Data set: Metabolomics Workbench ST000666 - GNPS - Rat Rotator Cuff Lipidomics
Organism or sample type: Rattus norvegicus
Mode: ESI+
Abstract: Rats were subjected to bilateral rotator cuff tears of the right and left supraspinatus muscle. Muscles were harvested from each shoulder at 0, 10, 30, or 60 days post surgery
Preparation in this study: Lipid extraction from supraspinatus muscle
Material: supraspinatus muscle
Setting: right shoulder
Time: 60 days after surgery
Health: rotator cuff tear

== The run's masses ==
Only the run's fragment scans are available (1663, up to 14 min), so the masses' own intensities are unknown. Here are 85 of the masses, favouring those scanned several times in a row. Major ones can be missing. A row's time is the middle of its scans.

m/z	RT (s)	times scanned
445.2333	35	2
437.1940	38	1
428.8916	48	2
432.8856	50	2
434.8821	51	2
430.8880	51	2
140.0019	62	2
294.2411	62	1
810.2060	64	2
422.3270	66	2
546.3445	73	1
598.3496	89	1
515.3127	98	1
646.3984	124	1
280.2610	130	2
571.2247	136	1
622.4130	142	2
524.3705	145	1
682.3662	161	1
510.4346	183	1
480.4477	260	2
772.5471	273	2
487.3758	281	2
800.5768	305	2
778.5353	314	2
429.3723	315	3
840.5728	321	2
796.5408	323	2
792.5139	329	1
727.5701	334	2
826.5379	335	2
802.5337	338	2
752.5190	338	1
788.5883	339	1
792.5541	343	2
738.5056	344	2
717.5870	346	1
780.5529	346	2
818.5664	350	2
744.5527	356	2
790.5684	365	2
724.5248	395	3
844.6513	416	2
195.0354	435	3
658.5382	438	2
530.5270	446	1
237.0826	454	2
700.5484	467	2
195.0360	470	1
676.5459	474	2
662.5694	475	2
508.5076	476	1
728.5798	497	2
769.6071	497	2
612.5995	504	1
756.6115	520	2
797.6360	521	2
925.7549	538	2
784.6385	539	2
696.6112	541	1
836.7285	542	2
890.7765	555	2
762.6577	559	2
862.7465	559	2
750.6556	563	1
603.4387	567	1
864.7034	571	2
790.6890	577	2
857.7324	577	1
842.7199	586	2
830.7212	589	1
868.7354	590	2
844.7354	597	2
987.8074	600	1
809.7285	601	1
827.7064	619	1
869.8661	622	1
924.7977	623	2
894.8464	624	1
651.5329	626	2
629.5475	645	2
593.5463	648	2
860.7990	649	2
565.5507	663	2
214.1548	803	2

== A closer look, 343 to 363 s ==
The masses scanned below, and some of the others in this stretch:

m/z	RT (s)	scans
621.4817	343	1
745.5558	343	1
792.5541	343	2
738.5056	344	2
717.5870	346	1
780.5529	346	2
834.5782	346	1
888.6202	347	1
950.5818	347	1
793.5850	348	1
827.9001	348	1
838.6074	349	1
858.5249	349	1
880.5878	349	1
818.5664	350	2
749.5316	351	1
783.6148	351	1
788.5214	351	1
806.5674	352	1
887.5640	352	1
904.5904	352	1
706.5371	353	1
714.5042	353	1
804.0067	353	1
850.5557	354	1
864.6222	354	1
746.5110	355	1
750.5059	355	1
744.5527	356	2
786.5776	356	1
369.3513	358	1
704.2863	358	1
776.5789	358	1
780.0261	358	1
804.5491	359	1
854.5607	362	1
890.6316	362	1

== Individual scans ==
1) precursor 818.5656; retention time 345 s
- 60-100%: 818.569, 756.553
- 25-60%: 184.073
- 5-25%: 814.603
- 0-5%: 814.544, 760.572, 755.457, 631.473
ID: Best ion formula, uncertain: C47H81NO8P+. A better scan would help confirm this.

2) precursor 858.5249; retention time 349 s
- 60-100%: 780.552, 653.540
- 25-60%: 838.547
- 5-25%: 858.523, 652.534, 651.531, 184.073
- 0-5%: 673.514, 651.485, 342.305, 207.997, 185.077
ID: Best ion formula, uncertain: C46H78NNaO10P+. This ion alone may not settle the call.

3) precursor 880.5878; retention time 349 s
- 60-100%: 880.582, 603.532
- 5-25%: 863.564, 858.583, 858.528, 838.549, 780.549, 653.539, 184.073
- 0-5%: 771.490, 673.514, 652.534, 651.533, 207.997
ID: Fragments are those of a phosphatidylinositol. Mass fits PI 36:2, C45H83O13P, as [M+NH4]+. Sum composition; the individual chains are not resolved.
Peak formulas, by exact mass:
603.532 C39H71O4+
863.564 C45H84O13P+ (loss of NH3)
880.582 precursor

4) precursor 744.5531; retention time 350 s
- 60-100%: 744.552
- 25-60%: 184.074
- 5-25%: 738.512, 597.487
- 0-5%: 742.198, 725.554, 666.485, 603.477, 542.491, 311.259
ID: Best ion formula, uncertain: C41H79NO8P+. Confidence 0.79. Class: Glycerophospholipids.
Peak formulas, by exact mass:
184.074 C5H15NO4P+
311.259 C19H35O3+
666.485 C38H69NO6P+
744.552 precursor

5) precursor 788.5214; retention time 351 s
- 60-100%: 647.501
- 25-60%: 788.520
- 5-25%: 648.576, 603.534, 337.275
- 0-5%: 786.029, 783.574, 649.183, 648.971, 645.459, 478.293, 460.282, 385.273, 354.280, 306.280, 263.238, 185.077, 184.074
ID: Level 3: PE 40:8 | C45H74NO8P | [M+H]+. Sum composition; the individual chains are not resolved.
Peak formulas, by exact mass:
337.275 C21H37O3+
603.534 C39H71O4+
788.520 precursor

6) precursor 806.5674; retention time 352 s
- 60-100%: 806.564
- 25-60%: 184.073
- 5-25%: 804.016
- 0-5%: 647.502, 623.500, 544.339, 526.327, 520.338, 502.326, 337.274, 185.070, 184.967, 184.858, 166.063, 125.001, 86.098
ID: Fragments are those of a phosphatidylcholine. Mass fits PC 38:6, C46H80NO8P, as [M+H]+.
Peak formulas, by exact mass:
184.073 C5H15NO4P+
520.338 C26H51NO7P+
806.564 precursor

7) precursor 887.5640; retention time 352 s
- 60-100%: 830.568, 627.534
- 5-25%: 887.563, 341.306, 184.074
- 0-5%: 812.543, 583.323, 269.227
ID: Likely formula C47H83O13P ([M+H]+, ion C47H84O13P+). Confidence 0.87. Class: Glycerophospholipids.
Peak formulas, by exact mass:
341.306 C21H41O3+
627.534 C41H71O4+
830.568 C45H83O11P+•
887.563 precursor

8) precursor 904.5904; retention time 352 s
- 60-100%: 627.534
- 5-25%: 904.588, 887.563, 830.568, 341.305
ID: Elutes with scan 7, and together they fit one molecule, C47H83O13P, as [M+H]+ there and [M+NH4]+ here. So this ion is probably C47H87NO13P+.
Peak formulas, by exact mass:
341.305 C21H41O3+
627.534 C41H71O4+
887.563 C47H84O13P+ (loss of NH3)
904.588 precursor

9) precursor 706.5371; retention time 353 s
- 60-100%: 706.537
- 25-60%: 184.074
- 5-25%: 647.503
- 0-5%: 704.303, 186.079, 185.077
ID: PC 30:0, C38H76NO8P, [M+H]+; phosphatidylcholine by its class-specific fragments. Only the total of carbons and double bonds is known.
Peak formulas, by exact mass:
647.503 C36H72O7P+ (loss of C2H5NO)
706.537 precursor

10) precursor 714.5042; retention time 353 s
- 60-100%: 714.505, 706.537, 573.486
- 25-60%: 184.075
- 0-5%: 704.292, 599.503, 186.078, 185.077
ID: Best ion formula, uncertain: C39H73NO8P+. Confidence 0.71. Class: Glycerophospholipids. A better scan would help confirm this.
Peak formulas, by exact mass:
184.075 C12H10NO+
573.486 C37H65O4+
714.505 precursor

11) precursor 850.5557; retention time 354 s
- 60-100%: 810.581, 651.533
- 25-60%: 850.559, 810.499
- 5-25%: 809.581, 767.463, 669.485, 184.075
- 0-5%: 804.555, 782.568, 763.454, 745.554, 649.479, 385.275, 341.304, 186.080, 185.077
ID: Best ion formula, uncertain: C47H81NO10P+.

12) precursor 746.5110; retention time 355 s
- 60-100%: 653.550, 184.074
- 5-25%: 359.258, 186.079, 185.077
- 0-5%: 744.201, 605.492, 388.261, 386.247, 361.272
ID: Best ion formula, uncertain: C43H73NO7P+. Confidence 0.77. Class: Glycerophospholipids.
Peak formulas, by exact mass:
359.258 C23H35O3+
653.550 C43H73O4+ (loss of NO3P)

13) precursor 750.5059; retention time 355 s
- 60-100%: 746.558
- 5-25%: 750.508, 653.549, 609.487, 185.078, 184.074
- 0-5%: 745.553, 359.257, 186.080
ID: Composition C42H73NO8P+; not identified further. A better scan would help confirm this. Much of the strong signal is not assigned to this ion.

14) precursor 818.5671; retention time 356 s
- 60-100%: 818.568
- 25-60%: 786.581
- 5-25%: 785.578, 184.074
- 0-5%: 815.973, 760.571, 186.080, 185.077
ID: Best ion formula, uncertain: C47H81NO8P+. A better scan would help confirm this.

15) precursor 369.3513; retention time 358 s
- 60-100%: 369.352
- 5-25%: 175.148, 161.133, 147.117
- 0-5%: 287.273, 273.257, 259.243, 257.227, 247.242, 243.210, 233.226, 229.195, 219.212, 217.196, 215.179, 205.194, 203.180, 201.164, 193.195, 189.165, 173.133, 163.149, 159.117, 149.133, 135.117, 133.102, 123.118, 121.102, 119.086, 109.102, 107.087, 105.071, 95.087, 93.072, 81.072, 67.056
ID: Composition C27H45+; not identified further. Confidence 1.00. Class: Steroids and steroid derivatives.
Peak formulas, by exact mass:
119.086 C9H11+
133.102 C10H13+
135.117 C10H15+
147.117 C11H15+
149.133 C11H17+
159.117 C12H15+
161.133 C12H17+
163.149 C12H19+
173.133 C13H17+
175.148 C13H19+
193.195 C14H25+
201.164 C15H21+
203.180 C15H23+
205.194 C15H25+
215.179 C16H23+
217.196 C16H25+
229.195 C17H25+
233.226 C17H29+
243.210 C18H27+
247.242 C18H31+
257.227 C19H29+
259.243 C19H31+
273.257 C20H33+ (loss of C7H12)
287.273 C21H35+ (loss of C6H10)
369.352 precursor

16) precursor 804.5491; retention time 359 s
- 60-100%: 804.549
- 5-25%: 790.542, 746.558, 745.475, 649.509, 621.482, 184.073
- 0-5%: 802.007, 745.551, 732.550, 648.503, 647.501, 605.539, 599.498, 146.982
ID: Best ion formula, uncertain: C46H79NO8P+.

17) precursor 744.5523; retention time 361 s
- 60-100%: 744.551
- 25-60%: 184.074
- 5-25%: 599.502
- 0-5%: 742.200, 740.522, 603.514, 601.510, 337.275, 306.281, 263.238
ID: Best ion formula, uncertain: C41H79NO8P+. Confidence 0.79. Class: Glycerophospholipids.
Peak formulas, by exact mass:
184.074 C5H15NO4P+
599.502 C39H67O4+
744.551 precursor

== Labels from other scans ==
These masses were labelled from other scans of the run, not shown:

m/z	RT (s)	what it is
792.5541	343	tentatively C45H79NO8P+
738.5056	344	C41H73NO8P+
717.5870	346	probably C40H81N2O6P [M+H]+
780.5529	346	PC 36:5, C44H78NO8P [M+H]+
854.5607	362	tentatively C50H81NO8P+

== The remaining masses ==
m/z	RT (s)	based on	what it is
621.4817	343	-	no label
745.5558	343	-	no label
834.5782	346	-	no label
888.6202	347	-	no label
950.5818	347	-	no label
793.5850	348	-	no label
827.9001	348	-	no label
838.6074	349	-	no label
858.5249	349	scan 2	tentatively C46H78NNaO10P+
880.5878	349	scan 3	PI 36:2, C45H83O13P [M+NH4]+
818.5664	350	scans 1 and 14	tentatively C47H81NO8P+
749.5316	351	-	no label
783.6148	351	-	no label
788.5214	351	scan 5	PE 40:8, C45H74NO8P [M+H]+
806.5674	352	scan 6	PC 38:6, C46H80NO8P [M+H]+
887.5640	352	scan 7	probably C47H83O13P [M+H]+
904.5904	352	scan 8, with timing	probably [M+NH4]+ of the molecule that gives 887.5640 (C47H83O13P)
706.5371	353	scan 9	PC 30:0, C38H76NO8P [M+H]+
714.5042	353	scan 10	tentatively C39H73NO8P+
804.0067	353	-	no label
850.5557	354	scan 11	tentatively C47H81NO10P+
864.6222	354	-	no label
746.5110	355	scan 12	tentatively C43H73NO7P+
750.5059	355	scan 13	probably C42H73NO8P+ (the spectrum may be mixed)
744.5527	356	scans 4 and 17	tentatively C41H79NO8P+
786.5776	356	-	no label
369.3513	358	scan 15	C27H45+
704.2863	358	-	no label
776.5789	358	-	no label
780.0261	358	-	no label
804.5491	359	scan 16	tentatively C46H79NO8P+
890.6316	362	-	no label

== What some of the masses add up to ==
- At 352 s, 2 masses probably come from one molecule, C47H83O13P: 887.5640 [M+H]+ and 904.5904 [M+NH4]+.